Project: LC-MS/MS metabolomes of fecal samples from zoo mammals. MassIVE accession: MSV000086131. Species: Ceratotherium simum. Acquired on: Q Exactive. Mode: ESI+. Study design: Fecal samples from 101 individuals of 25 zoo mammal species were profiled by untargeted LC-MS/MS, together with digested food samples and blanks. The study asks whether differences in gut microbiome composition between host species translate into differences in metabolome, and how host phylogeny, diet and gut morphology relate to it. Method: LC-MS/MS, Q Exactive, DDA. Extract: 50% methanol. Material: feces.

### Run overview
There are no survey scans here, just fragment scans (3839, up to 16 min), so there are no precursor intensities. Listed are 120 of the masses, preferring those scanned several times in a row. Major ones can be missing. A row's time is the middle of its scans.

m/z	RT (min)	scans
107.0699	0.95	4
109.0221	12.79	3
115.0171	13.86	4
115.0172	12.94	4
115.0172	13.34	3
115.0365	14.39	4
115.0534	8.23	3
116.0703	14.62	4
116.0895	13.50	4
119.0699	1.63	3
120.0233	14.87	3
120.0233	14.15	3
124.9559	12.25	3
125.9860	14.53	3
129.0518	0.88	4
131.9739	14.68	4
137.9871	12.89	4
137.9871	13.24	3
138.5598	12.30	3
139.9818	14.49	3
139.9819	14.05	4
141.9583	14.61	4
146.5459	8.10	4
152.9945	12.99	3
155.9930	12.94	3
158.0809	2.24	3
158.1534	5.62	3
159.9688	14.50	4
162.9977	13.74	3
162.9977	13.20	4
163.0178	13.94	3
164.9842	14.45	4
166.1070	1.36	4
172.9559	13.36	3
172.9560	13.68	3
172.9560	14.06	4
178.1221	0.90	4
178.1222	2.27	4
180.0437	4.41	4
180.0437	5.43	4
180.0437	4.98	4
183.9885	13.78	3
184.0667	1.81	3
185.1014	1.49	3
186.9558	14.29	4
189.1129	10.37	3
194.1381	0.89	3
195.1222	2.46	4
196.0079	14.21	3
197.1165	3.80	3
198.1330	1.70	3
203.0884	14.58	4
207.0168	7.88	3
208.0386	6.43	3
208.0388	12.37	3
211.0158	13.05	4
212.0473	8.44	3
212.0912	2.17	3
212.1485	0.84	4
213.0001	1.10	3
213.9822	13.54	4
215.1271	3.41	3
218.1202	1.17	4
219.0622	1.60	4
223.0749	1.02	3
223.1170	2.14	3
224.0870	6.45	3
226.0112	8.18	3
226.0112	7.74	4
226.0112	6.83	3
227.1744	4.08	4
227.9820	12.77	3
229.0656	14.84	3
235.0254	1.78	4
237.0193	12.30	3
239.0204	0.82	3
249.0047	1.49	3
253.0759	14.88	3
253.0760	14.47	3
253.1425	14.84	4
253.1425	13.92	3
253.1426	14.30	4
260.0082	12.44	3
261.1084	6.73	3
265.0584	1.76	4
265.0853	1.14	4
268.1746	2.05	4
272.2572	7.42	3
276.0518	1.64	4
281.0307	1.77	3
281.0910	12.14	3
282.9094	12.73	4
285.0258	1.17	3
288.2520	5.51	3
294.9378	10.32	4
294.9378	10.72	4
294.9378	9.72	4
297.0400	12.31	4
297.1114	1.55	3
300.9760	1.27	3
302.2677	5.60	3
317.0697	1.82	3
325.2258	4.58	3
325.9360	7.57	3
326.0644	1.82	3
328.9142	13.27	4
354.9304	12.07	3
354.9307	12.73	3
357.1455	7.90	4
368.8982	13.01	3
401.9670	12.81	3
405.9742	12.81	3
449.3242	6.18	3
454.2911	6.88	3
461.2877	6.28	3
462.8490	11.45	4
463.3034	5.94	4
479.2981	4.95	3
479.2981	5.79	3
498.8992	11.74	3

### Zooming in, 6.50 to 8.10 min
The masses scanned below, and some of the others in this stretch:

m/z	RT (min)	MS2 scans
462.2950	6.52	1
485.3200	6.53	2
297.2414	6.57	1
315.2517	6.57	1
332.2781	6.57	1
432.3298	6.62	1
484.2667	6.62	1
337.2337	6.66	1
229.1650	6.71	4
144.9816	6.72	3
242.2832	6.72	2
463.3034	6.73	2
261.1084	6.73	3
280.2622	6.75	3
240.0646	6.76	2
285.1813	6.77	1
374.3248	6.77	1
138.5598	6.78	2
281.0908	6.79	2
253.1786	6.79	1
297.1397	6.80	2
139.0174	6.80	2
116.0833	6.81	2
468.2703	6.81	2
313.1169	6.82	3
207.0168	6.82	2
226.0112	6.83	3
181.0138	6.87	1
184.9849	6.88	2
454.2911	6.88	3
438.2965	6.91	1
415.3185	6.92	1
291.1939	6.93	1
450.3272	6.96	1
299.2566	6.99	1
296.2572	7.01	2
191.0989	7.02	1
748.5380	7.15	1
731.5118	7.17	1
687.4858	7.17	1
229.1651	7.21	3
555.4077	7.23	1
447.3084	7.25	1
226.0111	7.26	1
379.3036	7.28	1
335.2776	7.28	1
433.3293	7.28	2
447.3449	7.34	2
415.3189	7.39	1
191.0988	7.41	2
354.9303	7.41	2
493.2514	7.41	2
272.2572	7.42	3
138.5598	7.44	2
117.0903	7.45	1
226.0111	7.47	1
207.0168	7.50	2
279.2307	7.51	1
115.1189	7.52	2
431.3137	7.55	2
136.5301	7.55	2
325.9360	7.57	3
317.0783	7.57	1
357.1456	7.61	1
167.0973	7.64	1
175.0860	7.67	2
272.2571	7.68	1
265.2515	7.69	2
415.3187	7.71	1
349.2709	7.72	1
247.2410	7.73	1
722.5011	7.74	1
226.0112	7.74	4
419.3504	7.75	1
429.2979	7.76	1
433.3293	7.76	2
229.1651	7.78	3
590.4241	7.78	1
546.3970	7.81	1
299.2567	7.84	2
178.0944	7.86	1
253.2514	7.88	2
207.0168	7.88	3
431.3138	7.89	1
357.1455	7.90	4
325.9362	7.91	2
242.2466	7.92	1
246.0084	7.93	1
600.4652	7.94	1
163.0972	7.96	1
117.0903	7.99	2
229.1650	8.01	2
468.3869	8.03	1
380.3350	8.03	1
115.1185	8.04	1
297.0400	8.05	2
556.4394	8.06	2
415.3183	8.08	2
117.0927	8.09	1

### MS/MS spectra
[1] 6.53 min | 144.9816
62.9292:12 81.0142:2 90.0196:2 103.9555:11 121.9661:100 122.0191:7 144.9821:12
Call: Likely inorganic or metal-containing ion.

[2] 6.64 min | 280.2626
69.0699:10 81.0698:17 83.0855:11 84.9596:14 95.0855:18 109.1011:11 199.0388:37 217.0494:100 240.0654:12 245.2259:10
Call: Ion formula probably C18H34NO+. Another ion of the same compound would help confirm this. Much of the strong signal is not assigned to this ion.

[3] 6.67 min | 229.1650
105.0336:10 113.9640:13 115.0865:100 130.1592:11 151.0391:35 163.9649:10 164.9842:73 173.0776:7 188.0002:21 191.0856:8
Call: Ion formula probably C10H21N4O2+.

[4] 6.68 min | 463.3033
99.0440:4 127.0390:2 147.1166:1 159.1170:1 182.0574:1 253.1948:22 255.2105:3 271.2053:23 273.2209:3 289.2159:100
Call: Ion formula C27H43O6+; adduct and structure open.
Annotated peaks:
m/z 99.0440 C5H7O2+
m/z 253.1948 C19H25+
m/z 271.2053 C19H27O+
m/z 289.2159 C19H29O2+

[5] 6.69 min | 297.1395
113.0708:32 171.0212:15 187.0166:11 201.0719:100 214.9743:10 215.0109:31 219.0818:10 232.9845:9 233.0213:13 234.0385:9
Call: Likely metal adduct ion.

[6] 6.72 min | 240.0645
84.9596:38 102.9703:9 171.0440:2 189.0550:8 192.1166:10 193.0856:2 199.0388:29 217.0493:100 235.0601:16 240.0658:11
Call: Reads as calcium adduct ion (CaC8H14N3O3+).

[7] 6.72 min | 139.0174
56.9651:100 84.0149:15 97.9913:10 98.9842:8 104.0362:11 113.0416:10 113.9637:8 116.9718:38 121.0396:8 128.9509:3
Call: Reads as calcium adduct ion (CaC4H7N2O+).

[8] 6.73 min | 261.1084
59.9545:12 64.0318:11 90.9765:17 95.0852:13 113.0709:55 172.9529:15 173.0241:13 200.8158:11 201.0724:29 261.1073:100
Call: Low-mass fragments fit 113.0709 C5H9N2O+, 95.0852 C7H11+.

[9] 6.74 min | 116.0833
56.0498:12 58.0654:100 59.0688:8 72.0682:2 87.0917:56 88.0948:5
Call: Low-mass fragments fit 58.0654 C3H8N+, 56.0498 C3H6N+.

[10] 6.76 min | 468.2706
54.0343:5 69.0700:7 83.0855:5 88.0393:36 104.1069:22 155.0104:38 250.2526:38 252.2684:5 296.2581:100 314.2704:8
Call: A weak lead: LPS O-15:1, C21H42NO8P, [M+H]+.
Annotated peaks:
m/z 54.0343 C3H4N+
m/z 69.0700 C5H9+
m/z 83.0855 C6H11+
m/z 88.0393 C3H6NO2+
m/z 104.1069 C5H14NO+
m/z 155.0104 C3H8O5P+
m/z 250.2526 C17H32N+
m/z 252.2684 C17H34N+
m/z 296.2581 C18H34NO2+

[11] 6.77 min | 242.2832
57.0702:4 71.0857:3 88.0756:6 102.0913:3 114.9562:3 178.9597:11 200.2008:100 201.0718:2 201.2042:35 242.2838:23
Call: Ion formula C16H36N+; adduct and structure open. A better scan would help confirm this. Much of the strong signal is not assigned to this ion.

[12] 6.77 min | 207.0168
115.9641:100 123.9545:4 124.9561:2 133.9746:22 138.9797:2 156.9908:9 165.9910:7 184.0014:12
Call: Likely inorganic or metal-containing ion.

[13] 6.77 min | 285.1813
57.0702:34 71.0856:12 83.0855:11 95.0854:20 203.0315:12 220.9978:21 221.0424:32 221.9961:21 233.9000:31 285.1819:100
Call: Ion formula C17H26NaO2+; adduct and structure open. Another ion of the same compound would help confirm this.

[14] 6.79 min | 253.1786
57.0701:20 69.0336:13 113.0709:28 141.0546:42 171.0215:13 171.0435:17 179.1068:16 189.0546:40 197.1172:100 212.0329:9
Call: Likely formula C15H24O3 ([M+H]+, ion C15H25O3+).
Annotated peaks:
m/z 57.0701 C4H9+
m/z 69.0336 C4H5O+
m/z 141.0546 C7H9O3+
m/z 179.1068 C11H15O2+
m/z 197.1172 C11H17O3+

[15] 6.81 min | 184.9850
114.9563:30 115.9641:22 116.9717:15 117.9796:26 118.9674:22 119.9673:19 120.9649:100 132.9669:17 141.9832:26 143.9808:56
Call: Likely inorganic or metal-containing ion.

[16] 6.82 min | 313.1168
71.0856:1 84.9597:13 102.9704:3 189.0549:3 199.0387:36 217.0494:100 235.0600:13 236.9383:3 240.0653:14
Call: Candidate ion formulas, none certain: C17H17N2O4+, score 0.84. Top candidate: [M+H]+ of C17H16N2O4. Under C17H17N2O4+: peaks explained: 240.0653 C14H10NO3+, 217.0494 C12H9O4+, 199.0387 C12H7O3+.

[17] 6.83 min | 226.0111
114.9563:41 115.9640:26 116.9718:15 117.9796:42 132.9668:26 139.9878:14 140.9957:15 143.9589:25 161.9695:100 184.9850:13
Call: Likely inorganic or metal-containing ion.

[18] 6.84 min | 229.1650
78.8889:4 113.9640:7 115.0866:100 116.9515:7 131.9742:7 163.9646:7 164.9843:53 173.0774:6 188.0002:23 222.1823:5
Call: Ion formula C10H21N4O2+; adduct and structure open.
Annotated peaks:
m/z 115.0866 C5H11N2O+

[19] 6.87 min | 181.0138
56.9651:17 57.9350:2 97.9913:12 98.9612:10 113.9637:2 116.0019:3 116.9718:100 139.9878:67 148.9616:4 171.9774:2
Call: Likely inorganic or metal-containing ion.

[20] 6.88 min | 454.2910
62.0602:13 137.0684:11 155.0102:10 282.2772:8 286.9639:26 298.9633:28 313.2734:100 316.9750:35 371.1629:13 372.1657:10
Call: Level 3: LPE 16:0 | C21H44NO7P | [M+H]+.
Annotated peaks:
m/z 62.0602 C2H8NO+
m/z 155.0102 C3H8O5P+
m/z 313.2734 C19H37O3+

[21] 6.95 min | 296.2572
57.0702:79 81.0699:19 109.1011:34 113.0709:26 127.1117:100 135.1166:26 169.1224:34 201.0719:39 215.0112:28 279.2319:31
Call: Ion formula C18H34NO2+; adduct and structure open.
Annotated peaks:
m/z 57.0702 C4H9+
m/z 81.0699 C6H9+
m/z 109.1011 C8H13+
m/z 127.1117 C8H15O+
m/z 135.1166 C10H15+
m/z 169.1224 C10H17O2+
m/z 279.2319 C18H31O2+

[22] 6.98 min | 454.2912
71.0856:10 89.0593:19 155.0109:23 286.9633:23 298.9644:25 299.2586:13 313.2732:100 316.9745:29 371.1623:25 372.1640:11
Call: LPE 16:0, C21H44NO7P, [M+H]+; lysophosphatidylethanolamine by its class-specific fragments.
Annotated peaks:
m/z 71.0856 C5H11+
m/z 89.0593 C4H9O2+
m/z 155.0109 C3H8O5P+
m/z 299.2586 C18H35O3+
m/z 313.2732 C19H37O3+

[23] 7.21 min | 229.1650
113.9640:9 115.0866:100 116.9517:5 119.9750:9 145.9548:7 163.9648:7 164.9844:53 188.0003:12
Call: Ion formula C10H21N4O2+; adduct and structure open.
Annotated peaks:
m/z 115.0866 C5H11N2O+

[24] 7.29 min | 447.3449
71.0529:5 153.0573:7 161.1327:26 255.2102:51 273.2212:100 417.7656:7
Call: Likely formula C28H46O4 ([M+H]+, ion C28H47O4+).
Structure candidates for C28H46O4 [M+H]+, most likely first:
14% CC1C2C(CC3C4CCC5CC(O)CCC5(C)C4CCC32C)OC12CCC(C)(CO)CO2 (in silico)
7% COC1CCC2(C)C(CCC3C2CCC2(C)C3CC3OC4(OCC(C)CC4O)C(C)C32)C1
5% COCC1C2C(CC3C4CC(O)C5CCCCC5(C)C4CCC32C)OC12CCC(C)CO2
3% COCC1C2C(CC3C4CCC5(O)CCCCC5(C)C4CCC32C)OC12CCC(C)CO2
71% not listed
Annotated peaks:
m/z 161.1327 C12H17+
m/z 255.2102 C19H27+
m/z 273.2212 C19H29O+

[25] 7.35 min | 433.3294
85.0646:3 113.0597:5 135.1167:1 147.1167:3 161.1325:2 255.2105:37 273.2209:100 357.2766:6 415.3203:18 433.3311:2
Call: Ion formula C27H45O4+; adduct and structure open.
Annotated peaks:
m/z 113.0597 C6H9O2+
m/z 255.2105 C19H27+
m/z 273.2209 C19H29O+
m/z 415.3203 C27H43O3+
m/z 433.3311 C27H45O4+ precursor

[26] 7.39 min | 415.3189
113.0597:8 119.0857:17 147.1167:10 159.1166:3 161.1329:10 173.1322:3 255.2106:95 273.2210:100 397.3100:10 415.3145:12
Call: Ion formula C27H43O3+; adduct and structure open.
Annotated peaks:
m/z 113.0597 C6H9O2+
m/z 119.0857 C9H11+
m/z 147.1167 C11H15+
m/z 161.1329 C12H17+
m/z 255.2106 C19H27+
m/z 273.2210 C19H29O+
m/z 397.3100 C27H41O2+

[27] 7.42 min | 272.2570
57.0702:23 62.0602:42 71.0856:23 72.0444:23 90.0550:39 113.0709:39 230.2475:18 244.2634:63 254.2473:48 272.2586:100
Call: N-acylethanolamine; NAE 14:0; C16H33NO2; [M+H]+.
Annotated peaks:
m/z 57.0702 C4H9+
m/z 62.0602 C2H8NO+
m/z 71.0856 C5H11+
m/z 72.0444 C3H6NO+
m/z 90.0550 C3H8NO2+
m/z 230.2475 C14H32NO+
m/z 244.2634 C15H34NO+
m/z 254.2473 C16H32NO+
m/z 272.2586 C16H34NO2+ precursor

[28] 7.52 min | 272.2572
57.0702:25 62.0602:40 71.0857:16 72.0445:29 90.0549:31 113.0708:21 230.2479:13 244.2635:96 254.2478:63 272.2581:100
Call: [M+H]+ of NAE 14:0, C16H33NO2 (rule-based lipid annotation). The spectrum gives chain length, not branching or attachment site.
Annotated peaks:
m/z 57.0702 C4H9+
m/z 62.0602 C2H8NO+
m/z 71.0857 C5H11+
m/z 72.0445 C3H6NO+
m/z 90.0549 C3H8NO2+
m/z 230.2479 C14H32NO+
m/z 244.2635 C15H34NO+
m/z 254.2478 C16H32NO+
m/z 272.2581 C16H34NO2+ precursor

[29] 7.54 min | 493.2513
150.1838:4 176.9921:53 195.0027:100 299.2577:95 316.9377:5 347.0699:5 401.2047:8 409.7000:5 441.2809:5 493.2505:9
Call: [M+Na]+ of LPG 15:0, C21H43O9P.
Annotated peaks:
m/z 176.9921 C3H7NaO5P+
m/z 195.0027 C3H9NaO6P+
m/z 299.2577 C18H35O3+
m/z 401.2047 C18H35NaO6P+
m/z 493.2505 C21H43NaO9P+ precursor

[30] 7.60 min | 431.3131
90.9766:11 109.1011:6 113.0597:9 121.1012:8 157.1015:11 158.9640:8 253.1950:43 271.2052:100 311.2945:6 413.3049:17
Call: Ion formula C27H43O4+; adduct and structure open. Likely class: Steroids and steroid derivatives.
Annotated peaks:
m/z 109.1011 C8H13+
m/z 113.0597 C6H9O2+
m/z 121.1012 C9H13+
m/z 157.1015 C12H13+
m/z 253.1950 C19H25+
m/z 271.2052 C19H27O+
m/z 311.2945 C20H39O2+
m/z 413.3049 C27H41O3+

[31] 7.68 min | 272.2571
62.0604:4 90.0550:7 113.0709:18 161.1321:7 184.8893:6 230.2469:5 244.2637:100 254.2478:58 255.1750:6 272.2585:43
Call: Ion formula C16H34NO2+; adduct and structure open.
Annotated peaks:
m/z 62.0604 C2H8NO+
m/z 90.0550 C3H8NO2+
m/z 230.2469 C14H32NO+
m/z 244.2637 C15H34NO+
m/z 254.2478 C16H32NO+
m/z 272.2585 C16H34NO2+ precursor

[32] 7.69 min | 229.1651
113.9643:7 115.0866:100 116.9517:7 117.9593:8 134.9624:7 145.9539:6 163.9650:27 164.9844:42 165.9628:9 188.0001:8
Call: Ion formula C10H21N4O2+; adduct and structure open.
Annotated peaks:
m/z 115.0866 C5H11N2O+

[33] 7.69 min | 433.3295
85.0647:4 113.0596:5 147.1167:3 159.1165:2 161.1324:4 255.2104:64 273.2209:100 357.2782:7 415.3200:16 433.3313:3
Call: Ion formula C27H45O4+; adduct and structure open.
Annotated peaks:
m/z 85.0647 C5H9O+
m/z 113.0596 C6H9O2+
m/z 161.1324 C12H17+
m/z 255.2104 C19H27+
m/z 273.2209 C19H29O+
m/z 357.2782 C24H37O2+
m/z 415.3200 C27H43O3+
m/z 433.3313 C27H45O4+ precursor

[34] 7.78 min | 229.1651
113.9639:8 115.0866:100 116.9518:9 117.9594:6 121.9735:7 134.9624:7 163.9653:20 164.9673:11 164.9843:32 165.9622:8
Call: Ion formula C10H21N4O2+; adduct and structure open.
Annotated peaks:
m/z 115.0866 C5H11N2O+

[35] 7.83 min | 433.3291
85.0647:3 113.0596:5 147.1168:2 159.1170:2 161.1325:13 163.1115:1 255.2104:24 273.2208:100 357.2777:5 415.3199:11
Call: Ion formula C27H45O4+; adduct and structure open.
Annotated peaks:
m/z 113.0596 C6H9O2+
m/z 161.1325 C12H17+
m/z 255.2104 C19H27+
m/z 273.2208 C19H29O+
m/z 357.2777 C24H37O2+
m/z 415.3199 C27H43O3+

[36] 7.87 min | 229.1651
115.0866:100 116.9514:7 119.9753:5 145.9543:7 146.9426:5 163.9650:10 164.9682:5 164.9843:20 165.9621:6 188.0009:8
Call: Ion formula C10H21N4O2+; adduct and structure open.
Annotated peaks:
m/z 115.0866 C5H11N2O+

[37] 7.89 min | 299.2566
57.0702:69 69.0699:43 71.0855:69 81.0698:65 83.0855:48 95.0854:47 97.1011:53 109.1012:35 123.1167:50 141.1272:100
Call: Ion formula C18H35O3+; adduct and structure open. Likely class: Fatty Acyls.
Annotated peaks:
m/z 57.0702 C4H9+
m/z 69.0699 C5H9+
m/z 71.0855 C5H11+
m/z 81.0698 C6H9+
m/z 83.0855 C6H11+
m/z 95.0854 C7H11+
m/z 97.1011 C7H13+
m/z 109.1012 C8H13+
m/z 123.1167 C9H15+
m/z 141.1272 C9H17O+

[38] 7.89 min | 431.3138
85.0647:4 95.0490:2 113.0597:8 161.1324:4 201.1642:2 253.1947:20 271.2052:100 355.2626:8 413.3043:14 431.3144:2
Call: Ion formula C27H43O4+; adduct and structure open. Likely class: Steroids and steroid derivatives.
Annotated peaks:
m/z 113.0597 C6H9O2+
m/z 253.1947 C19H25+
m/z 271.2052 C19H27O+
m/z 355.2626 C24H35O2+
m/z 413.3043 C27H41O3+
m/z 431.3144 C27H43O4+ precursor

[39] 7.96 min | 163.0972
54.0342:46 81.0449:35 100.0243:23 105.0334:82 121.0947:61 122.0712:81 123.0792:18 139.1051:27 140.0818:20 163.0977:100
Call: Ion formula C8H11N4+; adduct and structure open.

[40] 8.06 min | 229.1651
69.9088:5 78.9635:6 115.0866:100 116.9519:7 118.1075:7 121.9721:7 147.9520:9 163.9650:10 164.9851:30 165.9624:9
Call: Ion formula C10H21N4O2+; adduct and structure open.
Annotated peaks:
m/z 115.0866 C5H11N2O+

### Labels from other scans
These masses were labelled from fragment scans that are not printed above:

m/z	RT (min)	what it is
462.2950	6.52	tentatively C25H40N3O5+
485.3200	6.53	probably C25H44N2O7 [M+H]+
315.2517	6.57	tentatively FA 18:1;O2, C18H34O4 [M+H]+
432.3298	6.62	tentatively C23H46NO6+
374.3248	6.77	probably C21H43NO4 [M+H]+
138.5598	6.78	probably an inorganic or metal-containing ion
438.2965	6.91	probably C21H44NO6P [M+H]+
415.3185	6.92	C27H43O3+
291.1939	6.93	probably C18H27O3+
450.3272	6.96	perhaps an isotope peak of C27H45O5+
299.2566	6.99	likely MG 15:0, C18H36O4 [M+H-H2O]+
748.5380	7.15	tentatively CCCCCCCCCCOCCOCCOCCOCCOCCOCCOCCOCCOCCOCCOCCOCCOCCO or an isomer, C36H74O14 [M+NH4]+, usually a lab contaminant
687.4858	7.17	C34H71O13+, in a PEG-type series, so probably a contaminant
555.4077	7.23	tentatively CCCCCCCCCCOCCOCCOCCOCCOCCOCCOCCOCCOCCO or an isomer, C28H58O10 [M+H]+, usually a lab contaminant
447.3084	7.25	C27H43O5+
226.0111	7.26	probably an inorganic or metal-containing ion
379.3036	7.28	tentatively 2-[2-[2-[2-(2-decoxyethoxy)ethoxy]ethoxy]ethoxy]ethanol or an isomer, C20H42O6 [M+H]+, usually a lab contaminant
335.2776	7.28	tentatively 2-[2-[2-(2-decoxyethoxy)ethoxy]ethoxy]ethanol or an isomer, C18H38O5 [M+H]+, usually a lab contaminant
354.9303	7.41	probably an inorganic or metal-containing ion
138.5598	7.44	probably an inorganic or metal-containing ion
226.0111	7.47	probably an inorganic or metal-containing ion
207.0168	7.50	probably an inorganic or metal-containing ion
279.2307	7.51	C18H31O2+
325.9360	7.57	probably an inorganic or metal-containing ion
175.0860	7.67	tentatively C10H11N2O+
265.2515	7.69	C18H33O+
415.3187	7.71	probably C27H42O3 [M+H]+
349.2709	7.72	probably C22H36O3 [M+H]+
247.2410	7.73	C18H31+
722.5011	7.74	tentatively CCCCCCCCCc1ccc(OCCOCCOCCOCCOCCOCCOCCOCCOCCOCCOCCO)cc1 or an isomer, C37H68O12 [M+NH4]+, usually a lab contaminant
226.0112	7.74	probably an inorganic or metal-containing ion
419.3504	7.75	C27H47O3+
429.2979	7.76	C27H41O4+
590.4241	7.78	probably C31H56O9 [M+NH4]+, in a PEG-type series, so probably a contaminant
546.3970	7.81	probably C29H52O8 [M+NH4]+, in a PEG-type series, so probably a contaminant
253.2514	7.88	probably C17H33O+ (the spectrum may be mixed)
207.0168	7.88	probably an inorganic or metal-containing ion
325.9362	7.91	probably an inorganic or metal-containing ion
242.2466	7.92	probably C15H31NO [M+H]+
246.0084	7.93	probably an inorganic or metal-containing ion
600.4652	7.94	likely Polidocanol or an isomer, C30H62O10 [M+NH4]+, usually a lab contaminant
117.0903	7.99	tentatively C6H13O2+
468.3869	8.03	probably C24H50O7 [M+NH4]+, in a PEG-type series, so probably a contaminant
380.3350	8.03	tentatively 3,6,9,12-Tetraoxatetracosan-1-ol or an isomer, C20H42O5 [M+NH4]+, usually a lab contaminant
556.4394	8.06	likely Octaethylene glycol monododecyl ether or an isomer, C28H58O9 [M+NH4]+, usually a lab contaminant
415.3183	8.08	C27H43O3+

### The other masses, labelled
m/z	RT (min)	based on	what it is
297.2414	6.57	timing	probably [M+H-H2O]+ of the molecule that gives 315.2517 (tentatively FA 18:1;O2)
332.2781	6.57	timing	probably [M+NH4]+ of the molecule that gives 315.2517 (tentatively FA 18:1;O2)
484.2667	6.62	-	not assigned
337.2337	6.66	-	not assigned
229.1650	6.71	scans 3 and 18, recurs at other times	tentatively C10H21N4O2+ (perhaps background, or a peak's tail)
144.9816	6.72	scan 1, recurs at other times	probably an inorganic or metal-containing ion (perhaps background, or a peak's tail)
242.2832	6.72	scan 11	probably C16H36N+ (the spectrum may be mixed)
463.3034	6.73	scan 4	C27H43O6+
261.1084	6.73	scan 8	not assigned
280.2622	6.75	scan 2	tentatively C18H34NO+ (the spectrum may be mixed)
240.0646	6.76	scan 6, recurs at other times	probably a calcium adduct ion (perhaps background, or a peak's tail)
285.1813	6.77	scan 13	probably C17H26NaO2+
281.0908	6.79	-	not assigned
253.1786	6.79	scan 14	probably C15H24O3 [M+H]+
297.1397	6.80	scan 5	probably a metal adduct ion
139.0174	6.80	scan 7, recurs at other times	probably a calcium adduct ion (perhaps background, or a peak's tail)
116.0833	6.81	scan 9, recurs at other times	not assigned (perhaps background, or a peak's tail)
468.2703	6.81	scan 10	tentatively LPS O-15:1, C21H42NO8P [M+H]+
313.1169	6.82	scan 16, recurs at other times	not assigned (perhaps background, or a peak's tail)
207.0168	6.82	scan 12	probably an inorganic or metal-containing ion
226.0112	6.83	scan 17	probably an inorganic or metal-containing ion
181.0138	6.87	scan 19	probably an inorganic or metal-containing ion
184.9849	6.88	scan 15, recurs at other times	probably an inorganic or metal-containing ion (perhaps background, or a peak's tail)
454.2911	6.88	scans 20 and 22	LPE 16:0, C21H44NO7P [M+H]+
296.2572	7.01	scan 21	C18H34NO2+
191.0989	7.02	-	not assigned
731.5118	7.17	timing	probably [M+H]+ of the molecule that gives 748.5380 (C36H74O14), usually a lab contaminant
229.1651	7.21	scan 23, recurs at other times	C10H21N4O2+ (perhaps background, or a peak's tail)
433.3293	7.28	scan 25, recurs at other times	C27H45O4+ (perhaps background, or a peak's tail)
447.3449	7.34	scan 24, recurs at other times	probably C28H46O4 [M+H]+ (perhaps background, or a peak's tail)
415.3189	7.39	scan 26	C27H43O3+
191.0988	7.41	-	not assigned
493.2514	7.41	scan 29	LPG 15:0, C21H43O9P [M+Na]+
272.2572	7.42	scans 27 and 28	NAE 14:0, C16H33NO2 [M+H]+
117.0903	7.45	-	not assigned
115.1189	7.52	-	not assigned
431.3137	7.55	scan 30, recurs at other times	C27H43O4+ (perhaps background, or a peak's tail)
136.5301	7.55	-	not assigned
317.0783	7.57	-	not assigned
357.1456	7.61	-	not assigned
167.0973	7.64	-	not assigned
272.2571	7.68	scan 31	C16H34NO2+
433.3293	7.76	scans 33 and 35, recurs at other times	C27H45O4+ (perhaps background, or a peak's tail)
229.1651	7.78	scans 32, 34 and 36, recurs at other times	C10H21N4O2+ (perhaps background, or a peak's tail)
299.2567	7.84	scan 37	C18H35O3+
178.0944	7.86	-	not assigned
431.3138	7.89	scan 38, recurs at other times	C27H43O4+ (perhaps background, or a peak's tail)
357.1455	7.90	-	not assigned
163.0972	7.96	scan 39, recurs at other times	probably C8H11N4+ (perhaps background, or a peak's tail)
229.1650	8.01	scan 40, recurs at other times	C10H21N4O2+ (perhaps background, or a peak's tail)
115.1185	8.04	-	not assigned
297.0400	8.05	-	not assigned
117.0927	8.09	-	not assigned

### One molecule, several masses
- At 6.57 min, 3 masses probably come from one molecule, tentatively FA 18:1;O2 (C18H34O4): 315.2517 [M+H]+, 332.2781 [M+NH4]+ and 297.2414 [M+H-H2O]+.
- At 7.15 min, 2 masses probably come from one molecule, tentatively CCCCCCCCCCOCCOCCOCCOCCOCCOCCOCCOCCOCCOCCOCCOCCOCCO or an isomer (C36H74O14), usually a lab contaminant: 748.5380 [M+NH4]+ and 731.5118 [M+H]+.